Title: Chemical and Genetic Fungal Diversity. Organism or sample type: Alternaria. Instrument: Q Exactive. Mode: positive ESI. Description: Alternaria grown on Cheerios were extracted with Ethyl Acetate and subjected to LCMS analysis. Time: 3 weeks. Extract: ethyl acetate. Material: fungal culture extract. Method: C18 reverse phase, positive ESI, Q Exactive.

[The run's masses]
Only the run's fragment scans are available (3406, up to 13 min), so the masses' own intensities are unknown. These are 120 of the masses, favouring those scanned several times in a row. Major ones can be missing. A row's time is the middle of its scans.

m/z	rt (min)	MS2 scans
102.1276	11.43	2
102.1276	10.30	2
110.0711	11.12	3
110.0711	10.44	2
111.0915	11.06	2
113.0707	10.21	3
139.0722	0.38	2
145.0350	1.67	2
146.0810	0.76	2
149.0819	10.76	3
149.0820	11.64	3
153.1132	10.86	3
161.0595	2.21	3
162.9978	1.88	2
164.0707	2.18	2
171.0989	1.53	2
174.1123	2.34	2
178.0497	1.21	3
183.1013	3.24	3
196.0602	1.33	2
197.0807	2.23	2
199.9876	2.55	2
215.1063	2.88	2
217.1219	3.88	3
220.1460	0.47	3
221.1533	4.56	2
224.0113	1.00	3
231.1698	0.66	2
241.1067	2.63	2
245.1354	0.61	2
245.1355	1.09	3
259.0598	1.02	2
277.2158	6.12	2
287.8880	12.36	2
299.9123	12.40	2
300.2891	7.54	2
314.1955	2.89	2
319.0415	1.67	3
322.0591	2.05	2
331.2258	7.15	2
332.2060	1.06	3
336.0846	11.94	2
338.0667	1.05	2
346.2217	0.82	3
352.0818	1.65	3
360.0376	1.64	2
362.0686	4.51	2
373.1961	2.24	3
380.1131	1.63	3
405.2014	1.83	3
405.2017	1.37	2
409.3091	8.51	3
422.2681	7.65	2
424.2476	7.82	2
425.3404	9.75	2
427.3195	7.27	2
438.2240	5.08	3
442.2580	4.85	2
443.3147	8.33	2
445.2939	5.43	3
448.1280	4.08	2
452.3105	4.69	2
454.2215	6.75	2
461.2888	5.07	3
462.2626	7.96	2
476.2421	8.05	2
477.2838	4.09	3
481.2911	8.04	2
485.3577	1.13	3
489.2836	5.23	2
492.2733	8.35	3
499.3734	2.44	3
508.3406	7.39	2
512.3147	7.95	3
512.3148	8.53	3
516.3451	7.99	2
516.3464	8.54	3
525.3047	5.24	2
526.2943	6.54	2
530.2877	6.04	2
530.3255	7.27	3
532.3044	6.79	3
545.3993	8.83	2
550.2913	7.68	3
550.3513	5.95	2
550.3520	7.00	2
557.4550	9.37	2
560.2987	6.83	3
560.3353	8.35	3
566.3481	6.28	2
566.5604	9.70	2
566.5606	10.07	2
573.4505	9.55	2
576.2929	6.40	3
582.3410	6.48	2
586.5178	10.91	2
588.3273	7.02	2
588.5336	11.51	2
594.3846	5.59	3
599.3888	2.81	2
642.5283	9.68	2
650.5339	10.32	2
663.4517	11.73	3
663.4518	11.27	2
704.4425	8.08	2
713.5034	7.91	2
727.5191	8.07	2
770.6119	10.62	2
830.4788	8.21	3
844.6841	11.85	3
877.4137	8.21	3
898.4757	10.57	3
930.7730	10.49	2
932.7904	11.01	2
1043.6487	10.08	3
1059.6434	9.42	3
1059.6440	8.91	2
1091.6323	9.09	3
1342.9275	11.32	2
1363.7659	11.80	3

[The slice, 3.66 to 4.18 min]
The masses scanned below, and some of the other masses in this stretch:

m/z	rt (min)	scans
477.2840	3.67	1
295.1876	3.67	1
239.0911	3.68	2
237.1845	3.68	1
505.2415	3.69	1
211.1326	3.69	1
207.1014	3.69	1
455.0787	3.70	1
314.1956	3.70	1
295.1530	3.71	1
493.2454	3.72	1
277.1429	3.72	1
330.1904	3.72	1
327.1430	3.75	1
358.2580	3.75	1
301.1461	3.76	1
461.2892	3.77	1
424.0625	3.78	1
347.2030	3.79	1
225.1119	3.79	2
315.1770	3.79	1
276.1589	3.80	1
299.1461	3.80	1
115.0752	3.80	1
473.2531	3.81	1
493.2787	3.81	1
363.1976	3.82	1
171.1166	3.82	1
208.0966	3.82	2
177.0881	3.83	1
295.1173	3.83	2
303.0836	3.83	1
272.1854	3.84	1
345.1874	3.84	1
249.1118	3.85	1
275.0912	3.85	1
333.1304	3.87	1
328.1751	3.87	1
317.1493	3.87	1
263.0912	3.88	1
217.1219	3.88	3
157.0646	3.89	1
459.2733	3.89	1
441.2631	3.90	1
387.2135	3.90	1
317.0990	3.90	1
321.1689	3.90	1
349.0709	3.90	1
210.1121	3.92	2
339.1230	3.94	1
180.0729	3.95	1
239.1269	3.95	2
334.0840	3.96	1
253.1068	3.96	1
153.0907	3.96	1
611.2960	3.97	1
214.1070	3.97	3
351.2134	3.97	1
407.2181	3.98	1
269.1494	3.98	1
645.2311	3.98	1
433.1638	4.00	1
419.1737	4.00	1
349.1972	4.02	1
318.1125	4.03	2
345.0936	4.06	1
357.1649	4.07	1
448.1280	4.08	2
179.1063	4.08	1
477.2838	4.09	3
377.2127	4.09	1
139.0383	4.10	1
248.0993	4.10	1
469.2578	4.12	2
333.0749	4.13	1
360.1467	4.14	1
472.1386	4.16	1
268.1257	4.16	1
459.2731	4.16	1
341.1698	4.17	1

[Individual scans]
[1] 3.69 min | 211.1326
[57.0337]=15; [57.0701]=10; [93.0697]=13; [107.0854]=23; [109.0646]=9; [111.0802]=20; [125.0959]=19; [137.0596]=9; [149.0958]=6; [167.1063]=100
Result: The ion is C12H19O3+. (p = 1.00).
Peak assignments:
  167.1063 C10H15O2+ (C2H4O lost)
  149.0958 C10H13O+ (C2H6O2 lost)
  137.0596 C8H9O2+ (C4H10O lost)
  125.0959 C8H13O+ (C4H6O2 lost)
  111.0802 C7H11O+
  109.0646 C7H9O+
  107.0854 C8H11+
  93.0697 C7H9+
  57.0701 C4H9+
  57.0337 C3H5O+

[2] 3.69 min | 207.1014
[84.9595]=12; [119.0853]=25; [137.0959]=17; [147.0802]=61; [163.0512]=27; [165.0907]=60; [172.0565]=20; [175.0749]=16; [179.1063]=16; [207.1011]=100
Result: The ion is C12H15O3+. (p = 0.99).
Peak assignments:
  207.1011 C12H15O3+ precursor
  179.1063 C11H15O2+ (CO lost)
  175.0749 C11H11O2+ (CH4O lost)
  165.0907 C10H13O2+ (C2H2O lost)
  147.0802 C10H11O+ (C2H4O2 lost)
  137.0959 C9H13O+ (C3H2O2 lost)
  119.0853 C9H11+ (C3H4O3 lost)

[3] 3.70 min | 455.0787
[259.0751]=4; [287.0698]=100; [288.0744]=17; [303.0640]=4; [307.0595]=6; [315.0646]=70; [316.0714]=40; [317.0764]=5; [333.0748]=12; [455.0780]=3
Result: No confident formula. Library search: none.

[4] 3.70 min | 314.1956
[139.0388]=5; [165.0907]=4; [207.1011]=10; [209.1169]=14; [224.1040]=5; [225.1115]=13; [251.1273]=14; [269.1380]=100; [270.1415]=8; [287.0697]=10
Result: The ion is C16H28NO5+. (p = 0.96).
Peak assignments:
  269.1380 C14H21O5+ (C2H7N lost)
  251.1273 C14H19O4+
  225.1115 C12H17O4+ (C4H11NO lost)
  209.1169 C12H17O3+
  165.0907 C10H13O2+
  139.0388 C7H7O3+

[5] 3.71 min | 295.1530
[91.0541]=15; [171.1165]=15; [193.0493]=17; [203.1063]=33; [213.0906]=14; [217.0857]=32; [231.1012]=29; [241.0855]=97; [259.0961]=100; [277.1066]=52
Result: The ion is C16H23O5+. A better scan would help confirm this. Some main peaks are unassigned, so the spectrum may be mixed.

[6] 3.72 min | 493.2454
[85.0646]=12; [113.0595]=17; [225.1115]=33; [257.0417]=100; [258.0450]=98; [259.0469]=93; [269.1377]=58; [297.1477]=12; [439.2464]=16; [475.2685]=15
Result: Low-mass fragments fit 113.0595 C6H9O2+, 85.0646 C5H9O+. No confident formula. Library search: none.

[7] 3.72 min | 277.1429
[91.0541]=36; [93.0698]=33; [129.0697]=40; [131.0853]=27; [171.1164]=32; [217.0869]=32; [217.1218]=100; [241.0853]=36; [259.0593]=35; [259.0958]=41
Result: The ion is C16H21O4+. (p = 1.00).
Peak assignments:
  217.1218 C14H17O2+ (C2H4O2 lost)
  171.1164 C13H15+
  131.0853 C10H11+
  129.0697 C10H9+
  93.0698 C7H9+
  91.0541 C7H7+

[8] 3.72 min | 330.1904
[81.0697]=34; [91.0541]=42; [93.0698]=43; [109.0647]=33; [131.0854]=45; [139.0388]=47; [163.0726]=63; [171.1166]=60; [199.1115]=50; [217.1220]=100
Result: The ion is C16H28NO6+. (p = 0.99).
Peak assignments:
  217.1220 C14H17O2+
  199.1115 C14H15O+
  171.1166 C13H15+
  139.0388 C7H7O3+
  131.0854 C10H11+
  109.0647 C7H9O+
  93.0698 C7H9+
  91.0541 C7H7+
  81.0697 C6H9+

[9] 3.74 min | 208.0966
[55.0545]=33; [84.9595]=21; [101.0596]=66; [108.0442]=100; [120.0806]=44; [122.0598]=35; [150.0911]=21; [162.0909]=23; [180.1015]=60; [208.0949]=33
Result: The ion is C11H14NO3+. (p = 0.99).
Peak assignments:
  208.0949 C11H14NO3+ precursor
  180.1015 C10H14NO2+ (CO lost)
  162.0909 C10H12NO+ (CH2O2 lost)
  150.0911 C9H12NO+ (C2H2O2 lost)
  122.0598 C7H8NO+ (C4H6O2 lost)
  120.0806 C8H10N+ (C3H4O3 lost)
  108.0442 C6H6NO+
  101.0596 C5H9O2+
  55.0545 C4H7+
Candidates, with the chance of each:
  5-[2-formyl-5-(hydroxymethyl)pyrrol-1-yl]pentanoic acid, O=Cc1ccc(CO)n1CCCCC(=O)O as [M+H-H2O]+ (in silico): 6%
  CC(C)C1C(=O)OCc2ccc(C=O)n21 as [M+H]+: 6%
  CC(CC(=O)O)Cn1c(C=O)ccc1CO as [M+H-H2O]+ (in silico): 3%
  not listed: 85%

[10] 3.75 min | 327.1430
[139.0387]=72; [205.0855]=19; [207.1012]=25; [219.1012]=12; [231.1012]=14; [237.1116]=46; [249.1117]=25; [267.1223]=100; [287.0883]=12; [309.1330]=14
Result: C16H23O7+; most likely C16H22O7 as [M+H]+. No structure assigned. (p = 0.96).
Peak assignments:
  309.1330 C16H21O6+ (H2O lost)
  267.1223 C14H19O5+ (C2H4O2 lost)
  249.1117 C14H17O4+ (C2H6O3 lost)
  237.1116 C13H17O4+ (C3H6O3 lost)
  231.1012 C14H15O3+
  219.1012 C13H15O3+
  207.1012 C12H15O3+
  205.0855 C12H13O3+
  139.0387 C7H7O3+

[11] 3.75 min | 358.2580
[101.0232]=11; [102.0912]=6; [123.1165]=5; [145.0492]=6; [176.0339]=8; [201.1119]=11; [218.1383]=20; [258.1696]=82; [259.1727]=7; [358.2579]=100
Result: C19H36NO5+; most likely C19H35NO5 as [M+H]+. No structure assigned. (p = 0.97).
Peak assignments:
  358.2579 C19H36NO5+ precursor
  258.1696 C13H24NO4+
  218.1383 C10H20NO4+
  201.1119 C10H17O4+
  145.0492 C6H9O4+
  123.1165 C9H15+
  102.0912 C5H12NO+
  101.0232 C4H5O3+
Candidates for C19H35NO5 [M+H]+, with the chance of each:
  CCCCOC(=O)CCC(=O)OCCN1C(C)(C)CC(O)CC1(C)C (in silico): 20%
  CC(C)COC(=O)CCC(=O)OCCN1C(C)(C)CC(O)CC1(C)C (in silico): 3%
  not listed: 77%

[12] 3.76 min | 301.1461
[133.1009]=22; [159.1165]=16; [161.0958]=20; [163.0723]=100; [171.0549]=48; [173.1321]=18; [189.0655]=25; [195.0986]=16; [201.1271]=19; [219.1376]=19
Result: Low-mass fragments fit 173.1321 C13H17+, 159.1165 C12H15+, 133.1009 C10H13+. No confident formula. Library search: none.

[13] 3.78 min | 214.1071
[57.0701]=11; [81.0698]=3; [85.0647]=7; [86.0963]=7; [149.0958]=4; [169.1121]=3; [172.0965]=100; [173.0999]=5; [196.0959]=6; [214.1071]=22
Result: C10H16NO4+; most likely C10H15NO4 as [M+H]+. No structure assigned. (p = 0.76).
Peak assignments:
  214.1071 C10H16NO4+ precursor
  196.0959 C10H14NO3+ (H2O lost)
  172.0965 C8H14NO3+ (C2H2O lost)
  86.0963 C5H12N+
  85.0647 C5H9O+
  57.0701 C4H9+

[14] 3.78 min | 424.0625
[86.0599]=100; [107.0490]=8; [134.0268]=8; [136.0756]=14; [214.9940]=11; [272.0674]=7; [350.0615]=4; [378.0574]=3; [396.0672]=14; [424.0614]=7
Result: C17H18N3O6S2+; most likely C17H17N3O6S2 as [M+H]+. No structure assigned. (p = 0.86).
Peak assignments:
  424.0614 C17H18N3O6S2+ precursor
  396.0672 C16H18N3O5S2+ (CO lost)
  136.0756 C8H10NO+
  134.0268 C4H8NO2S+
  107.0490 C7H7O+
  86.0599 C4H8NO+

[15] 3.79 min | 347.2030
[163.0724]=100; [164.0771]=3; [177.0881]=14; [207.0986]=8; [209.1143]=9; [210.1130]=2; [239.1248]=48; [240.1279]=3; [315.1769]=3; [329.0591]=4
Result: Tentatively COCNc1nc(N(COC)COC)nc(N(COC)COC)n1 (C13H26N6O5, [M+H]+). (p = 0.69). Class: Triazines.
Peak assignments:
  177.0881 C7H9N6+
  163.0724 C6H7N6+
Candidates for C13H26N6O5 [M+H]+, with the chance of each:
  COCNc1nc(N(COC)COC)nc(N(COC)COC)n1: 69%
  not listed: 31%

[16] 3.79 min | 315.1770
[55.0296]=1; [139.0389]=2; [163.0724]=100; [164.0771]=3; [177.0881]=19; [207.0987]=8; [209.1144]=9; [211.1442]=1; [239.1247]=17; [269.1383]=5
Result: The ion is C12H23N6O4+. Another ion of the same compound would help confirm this. (p = 0.93).
Peak assignments:
  239.1247 C9H15N6O2+ (C3H8O2 lost)
  209.1144 C8H13N6O+
  163.0724 C6H7N6+

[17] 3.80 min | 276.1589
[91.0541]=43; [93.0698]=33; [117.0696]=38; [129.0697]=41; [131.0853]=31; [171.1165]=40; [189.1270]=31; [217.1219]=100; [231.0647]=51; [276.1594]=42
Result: Ion formula probably C16H22NO3+. (p = 0.73).
Peak assignments:
  276.1594 C16H22NO3+ precursor
  217.1219 C14H17O2+ (C2H5NO lost)
  189.1270 C13H17O+ (C3H5NO2 lost)
  171.1165 C13H15+
  131.0853 C10H11+
  129.0697 C10H9+
  117.0696 C9H9+
  93.0698 C7H9+
  91.0541 C7H7+

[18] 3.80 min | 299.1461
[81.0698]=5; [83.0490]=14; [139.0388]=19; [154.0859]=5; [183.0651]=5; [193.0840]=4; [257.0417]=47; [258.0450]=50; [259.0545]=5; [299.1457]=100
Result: Ion formula probably C13H24NaO6+. Another ion of the same compound would help confirm this.

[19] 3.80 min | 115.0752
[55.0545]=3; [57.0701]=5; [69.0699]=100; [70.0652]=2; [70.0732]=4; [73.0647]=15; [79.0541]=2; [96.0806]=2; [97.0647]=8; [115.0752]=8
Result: C6H11O2+; most likely C6H10O2 as [M+H]+. No structure assigned. (p = 0.99). Class: Lactones.
Peak assignments:
  115.0752 C6H11O2+ precursor
  97.0647 C6H9O+ (H2O lost)
  73.0647 C4H9O+ (C2H2O lost)
  69.0699 C5H9+ (CH2O2 lost)
  57.0701 C4H9+ (C2H2O2 lost)
Candidates for C6H10O2 [M+H]+, with the chance of each:
  Caprolactone, O=C1CCCCCO1: 16%
  5-Hexanolide, CC1CCCC(=O)O1: 5%
  Gamma-Caprolactone, CCC1CCC(=O)O1: 4%
  not listed: 75%

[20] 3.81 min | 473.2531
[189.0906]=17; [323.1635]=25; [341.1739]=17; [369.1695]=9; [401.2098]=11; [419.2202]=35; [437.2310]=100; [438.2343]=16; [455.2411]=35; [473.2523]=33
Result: The ion is C27H37O7+. (p = 0.95).
Peak assignments:
  473.2523 C27H37O7+ precursor
  455.2411 C27H35O6+ (H2O lost)
  437.2310 C27H33O5+ (2 H2O lost)
  419.2202 C27H31O4+ (3 H2O lost)
  401.2098 C27H29O3+
  369.1695 C22H25O5+
  341.1739 C21H25O4+
  323.1635 C21H23O3+
  189.0906 C12H13O2+

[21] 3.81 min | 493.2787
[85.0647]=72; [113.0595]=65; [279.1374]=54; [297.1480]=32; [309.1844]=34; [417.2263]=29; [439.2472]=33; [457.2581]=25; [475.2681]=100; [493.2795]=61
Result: C27H41O8+; most likely C27H40O8 as [M+H]+. No structure assigned. (p = 0.84). Class: Steroids and steroid derivatives.
Peak assignments:
  493.2795 C27H41O8+ precursor
  475.2681 C27H39O7+ (H2O lost)
  457.2581 C27H37O6+ (2 H2O lost)
  439.2472 C27H35O5+ (3 H2O lost)
  417.2263 C24H33O6+ (C3H8O2 lost)
  113.0595 C6H9O2+
  85.0647 C5H9O+

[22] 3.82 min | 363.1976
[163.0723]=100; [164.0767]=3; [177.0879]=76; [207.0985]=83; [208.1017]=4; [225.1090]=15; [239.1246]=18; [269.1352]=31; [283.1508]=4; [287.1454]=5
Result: C13H27N6O6+; most likely C13H26N6O6 as [M+H]+. No structure assigned. (p = 0.94). Class: Organonitrogen compounds.
Peak assignments:
  287.1454 C10H19N6O4+ (C3H8O2 lost)
  269.1352 C10H17N6O3+
  177.0879 C7H9N6+
  163.0723 C6H7N6+
Candidates for C13H26N6O6 [M+H]+, with the chance of each:
  COCN(CO)c1nc(N(CO)COC)nc(N(COC)COC)n1: 46%
  COCN(COC)c1nc(N(CO)CO)nc(N(COC)COC)n1: 23%
  not listed: 31%

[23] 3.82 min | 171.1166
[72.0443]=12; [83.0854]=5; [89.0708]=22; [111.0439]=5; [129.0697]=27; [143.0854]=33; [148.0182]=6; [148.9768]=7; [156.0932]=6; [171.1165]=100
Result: The ion is C13H15+. (p = 0.99).
Peak assignments:
  171.1165 C13H15+ precursor
  156.0932 C12H12+•
  143.0854 C11H11+ (C2H4 lost)
  129.0697 C10H9+ (C3H6 lost)
  83.0854 C6H11+ (C7H4 lost)

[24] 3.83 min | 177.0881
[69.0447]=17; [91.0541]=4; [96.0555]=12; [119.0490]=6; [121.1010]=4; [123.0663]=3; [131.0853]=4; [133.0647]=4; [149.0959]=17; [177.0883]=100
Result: Ion formula probably C7H9N6+.

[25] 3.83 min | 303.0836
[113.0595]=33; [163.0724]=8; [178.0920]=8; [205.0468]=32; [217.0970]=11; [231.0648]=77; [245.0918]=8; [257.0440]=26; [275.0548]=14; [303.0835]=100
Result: C14H16NaO6+; most likely C14H16O6 as [M+Na]+. No structure assigned. (p = 0.98).
Peak assignments:
  303.0835 C14H16NaO6+ precursor
  231.0648 C13H11O4+
  205.0468 C9H10NaO4+ (C5H6O2 lost)
  163.0724 C8H12NaO2+
  113.0595 C6H9O2+

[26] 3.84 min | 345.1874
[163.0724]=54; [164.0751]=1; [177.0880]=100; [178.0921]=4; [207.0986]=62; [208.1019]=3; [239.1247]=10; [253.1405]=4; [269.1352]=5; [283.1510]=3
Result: Comes out with scan 22, and the two masses fit one molecule, C13H26N6O6, as [M+H]+ there and [M+H-H2O]+ here. Without that clue: Ion formula probably C15H30NaO7+. Another ion of the same compound would help confirm this. (p = 0.69).
Peak assignments:
  269.1352 C12H22NaO5+ (C3H8O2 lost)
  253.1405 C12H22NaO4+ (C3H8O3 lost)
  239.1247 C11H20NaO4+

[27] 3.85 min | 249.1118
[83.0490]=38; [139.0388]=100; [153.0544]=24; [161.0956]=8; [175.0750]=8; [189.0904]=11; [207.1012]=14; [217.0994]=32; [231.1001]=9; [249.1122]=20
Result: C14H17O4+; most likely C14H16O4 as [M+H]+. No structure assigned. (p = 0.78).
Peak assignments:
  249.1122 C14H17O4+ precursor
  207.1012 C12H15O3+ (C2H2O lost)
  189.0904 C12H13O2+ (C2H4O2 lost)
  175.0750 C11H11O2+ (C3H6O2 lost)
  161.0956 C11H13O+ (C3H4O3 lost)
  153.0544 C8H9O3+ (C6H8O lost)
  139.0388 C7H7O3+
  83.0490 C5H7O+
Candidates for C14H16O4 [M+H]+, with the chance of each:
  nigerapyrone D, COc1cc(C=CC(C)=CC(C)=O)oc(=O)c1C: 8%
  COc1cc(=O)oc(C=CC(C)=CC(C)=O)c1C (in silico): 4%
  not listed: 88%

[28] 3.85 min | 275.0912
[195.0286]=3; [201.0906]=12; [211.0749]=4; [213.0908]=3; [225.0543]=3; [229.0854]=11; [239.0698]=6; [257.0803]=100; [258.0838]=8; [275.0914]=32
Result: The ion is C15H15O5+. (p = 1.00). Class: Benzopyrans.
Peak assignments:
  275.0914 C15H15O5+ precursor
  257.0803 C15H13O4+ (H2O lost)
  239.0698 C15H11O3+ (2 H2O lost)
  229.0854 C14H13O3+ (CH2O2 lost)
  211.0749 C14H11O2+ (CH2O2 + H2O lost)
  201.0906 C13H13O2+ (C2H2O3 lost)

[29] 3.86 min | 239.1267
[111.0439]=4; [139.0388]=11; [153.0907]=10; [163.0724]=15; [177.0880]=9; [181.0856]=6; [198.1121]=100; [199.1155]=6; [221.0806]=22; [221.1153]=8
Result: The ion is C13H19O4+. A better scan would help confirm this. Some main peaks are unassigned, so the spectrum may be mixed.

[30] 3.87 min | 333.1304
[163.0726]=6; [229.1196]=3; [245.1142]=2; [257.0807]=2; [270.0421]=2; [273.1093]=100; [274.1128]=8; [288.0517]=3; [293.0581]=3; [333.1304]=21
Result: C16H22NaO6+; most likely C16H22O6 as [M+Na]+. No structure assigned. (p = 0.99).
Peak assignments:
  333.1304 C16H22NaO6+ precursor
  273.1093 C14H18NaO4+ (C2H4O2 lost)
  163.0726 C8H12NaO2+
Candidates for C16H22O6 [M+Na]+, with the chance of each:
  CCCCC(C=CC1OC(=O)C=CC1OC(C)=O)OC(C)=O: 19%
  CC(=O)OC1C=CCCCC(C)OC(=O)C=CC(O)C2OC12 (in silico): 3%
  not listed: 78%

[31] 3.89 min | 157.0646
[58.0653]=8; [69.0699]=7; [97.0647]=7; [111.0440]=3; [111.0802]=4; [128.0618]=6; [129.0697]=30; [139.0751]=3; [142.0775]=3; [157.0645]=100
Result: Ion formula probably C11H9O+. (p = 0.78).
Peak assignments:
  157.0645 C11H9O+ precursor
  129.0697 C10H9+ (CO lost)
  128.0618 C10H8+•

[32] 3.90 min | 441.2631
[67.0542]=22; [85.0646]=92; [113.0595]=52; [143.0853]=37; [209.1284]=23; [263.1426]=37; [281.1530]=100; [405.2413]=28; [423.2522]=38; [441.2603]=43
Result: The ion is C27H37O5+. (p = 1.00).
Peak assignments:
  441.2603 C27H37O5+ precursor
  423.2522 C27H35O4+ (H2O lost)
  405.2413 C27H33O3+ (2 H2O lost)
  281.1530 C19H21O2+
  263.1426 C19H19O+
  143.0853 C11H11+
  113.0595 C6H9O2+
  85.0646 C5H9O+
  67.0542 C5H7+

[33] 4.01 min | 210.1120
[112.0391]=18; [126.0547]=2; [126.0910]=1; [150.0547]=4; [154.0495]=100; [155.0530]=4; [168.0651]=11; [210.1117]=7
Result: The ion is C11H16NO3+. (p = 1.00).
Peak assignments:
  210.1117 C11H16NO3+ precursor
  168.0651 C8H10NO3+ (C3H6 lost)
  154.0495 C7H8NO3+ (C4H8 lost)
  150.0547 C8H8NO2+ (C3H8O lost)
  112.0391 C5H6NO2+ (C6H10O lost)

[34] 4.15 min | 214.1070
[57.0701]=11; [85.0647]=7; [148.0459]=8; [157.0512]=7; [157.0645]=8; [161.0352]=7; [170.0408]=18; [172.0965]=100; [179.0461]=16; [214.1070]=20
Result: C10H16NO4+; most likely C10H15NO4 as [M+H]+. No structure assigned. (p = 0.80).
Peak assignments:
  214.1070 C10H16NO4+ precursor
  172.0965 C8H14NO3+ (C2H2O lost)
  85.0647 C5H9O+
  57.0701 C4H9+

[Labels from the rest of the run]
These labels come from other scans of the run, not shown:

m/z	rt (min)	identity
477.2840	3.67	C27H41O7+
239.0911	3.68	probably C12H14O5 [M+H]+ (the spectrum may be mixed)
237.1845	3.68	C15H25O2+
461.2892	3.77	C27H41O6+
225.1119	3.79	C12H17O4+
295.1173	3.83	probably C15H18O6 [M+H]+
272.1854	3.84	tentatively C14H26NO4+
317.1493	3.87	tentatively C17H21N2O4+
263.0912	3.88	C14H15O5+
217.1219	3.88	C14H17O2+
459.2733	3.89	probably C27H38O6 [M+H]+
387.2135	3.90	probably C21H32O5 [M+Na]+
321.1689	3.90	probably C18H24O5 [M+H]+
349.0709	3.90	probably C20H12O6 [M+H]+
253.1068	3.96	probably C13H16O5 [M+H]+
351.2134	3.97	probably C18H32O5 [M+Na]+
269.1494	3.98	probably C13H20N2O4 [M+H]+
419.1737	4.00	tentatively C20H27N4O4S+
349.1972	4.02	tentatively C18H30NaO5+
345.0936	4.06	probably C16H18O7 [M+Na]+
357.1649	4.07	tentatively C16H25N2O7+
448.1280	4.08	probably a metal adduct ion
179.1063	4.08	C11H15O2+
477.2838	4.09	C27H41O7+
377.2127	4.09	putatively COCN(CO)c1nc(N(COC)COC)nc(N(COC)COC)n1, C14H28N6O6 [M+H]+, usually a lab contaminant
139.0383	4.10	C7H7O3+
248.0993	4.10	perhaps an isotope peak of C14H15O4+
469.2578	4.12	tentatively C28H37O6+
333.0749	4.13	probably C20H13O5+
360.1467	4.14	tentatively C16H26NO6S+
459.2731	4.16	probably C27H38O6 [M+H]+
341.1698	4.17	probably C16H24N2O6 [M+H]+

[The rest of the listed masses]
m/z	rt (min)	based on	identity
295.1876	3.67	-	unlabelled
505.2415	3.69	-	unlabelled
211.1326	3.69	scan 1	C12H19O3+
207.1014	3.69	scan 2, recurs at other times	C12H15O3+ (perhaps background, or a peak's tail)
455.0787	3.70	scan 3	unlabelled
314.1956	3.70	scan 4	C16H28NO5+
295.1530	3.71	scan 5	probably C16H23O5+ (the spectrum may be mixed)
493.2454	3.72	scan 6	unlabelled
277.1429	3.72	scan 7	C16H21O4+
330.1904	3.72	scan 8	C16H28NO6+
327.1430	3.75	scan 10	probably C16H22O7 [M+H]+
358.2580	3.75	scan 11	probably C19H35NO5 [M+H]+
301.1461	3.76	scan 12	unlabelled
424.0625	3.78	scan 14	probably C17H17N3O6S2 [M+H]+
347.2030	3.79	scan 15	tentatively COCNc1nc(N(COC)COC)nc(N(COC)COC)n1, C13H26N6O5 [M+H]+, usually a lab contaminant
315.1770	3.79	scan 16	probably C12H23N6O4+
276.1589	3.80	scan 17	tentatively C16H22NO3+
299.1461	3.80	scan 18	tentatively C13H24NaO6+
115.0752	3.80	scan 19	probably C6H10O2 [M+H]+
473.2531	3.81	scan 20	C27H37O7+
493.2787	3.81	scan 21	probably C27H40O8 [M+H]+
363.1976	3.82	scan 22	probably C13H26N6O6 [M+H]+
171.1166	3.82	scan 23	C13H15+
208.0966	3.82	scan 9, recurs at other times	C11H14NO3+ (perhaps background, or a peak's tail)
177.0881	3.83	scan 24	tentatively C7H9N6+
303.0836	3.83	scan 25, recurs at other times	probably C14H16O6 [M+Na]+ (perhaps background, or a peak's tail)
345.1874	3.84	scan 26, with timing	tentatively C15H30NaO7+, though it may just be [M+H-H2O]+ of the molecule that gives 363.1976 (C13H26N6O6)
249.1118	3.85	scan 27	probably C14H16O4 [M+H]+
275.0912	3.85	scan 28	C15H15O5+
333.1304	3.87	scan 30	probably C16H22O6 [M+Na]+
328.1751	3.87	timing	probably [M+NH4]+ of the molecule that gives 333.1304 (C16H22O6)
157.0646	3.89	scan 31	tentatively C11H9O+
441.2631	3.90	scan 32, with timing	probably [M+H-H2O]+ of the molecule that gives 459.2733 (C27H38O6)
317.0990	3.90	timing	probably [M+Na]+ of the molecule that gives 295.1173 (C15H18O6)
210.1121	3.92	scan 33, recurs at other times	C11H16NO3+ (perhaps background, or a peak's tail)
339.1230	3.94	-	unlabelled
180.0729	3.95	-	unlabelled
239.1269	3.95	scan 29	probably C13H19O4+ (the spectrum may be mixed)
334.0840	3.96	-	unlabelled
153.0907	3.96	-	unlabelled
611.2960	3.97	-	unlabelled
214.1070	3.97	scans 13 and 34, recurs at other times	probably C10H15NO4 [M+H]+ (perhaps background, or a peak's tail)
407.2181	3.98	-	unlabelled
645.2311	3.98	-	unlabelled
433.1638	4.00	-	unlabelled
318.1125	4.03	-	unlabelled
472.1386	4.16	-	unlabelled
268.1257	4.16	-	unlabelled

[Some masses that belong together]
- At 3.83 min, 2 masses probably come from one molecule, C15H18O6: 295.1173 [M+H]+ and 317.0990 [M+Na]+.
- At 3.87 min, 2 masses probably come from one molecule, C16H22O6: 333.1304 [M+Na]+ and 328.1751 [M+NH4]+.
- At 3.89 min, 2 masses probably come from one molecule, C27H38O6: 459.2733 [M+H]+ and 441.2631 [M+H-H2O]+.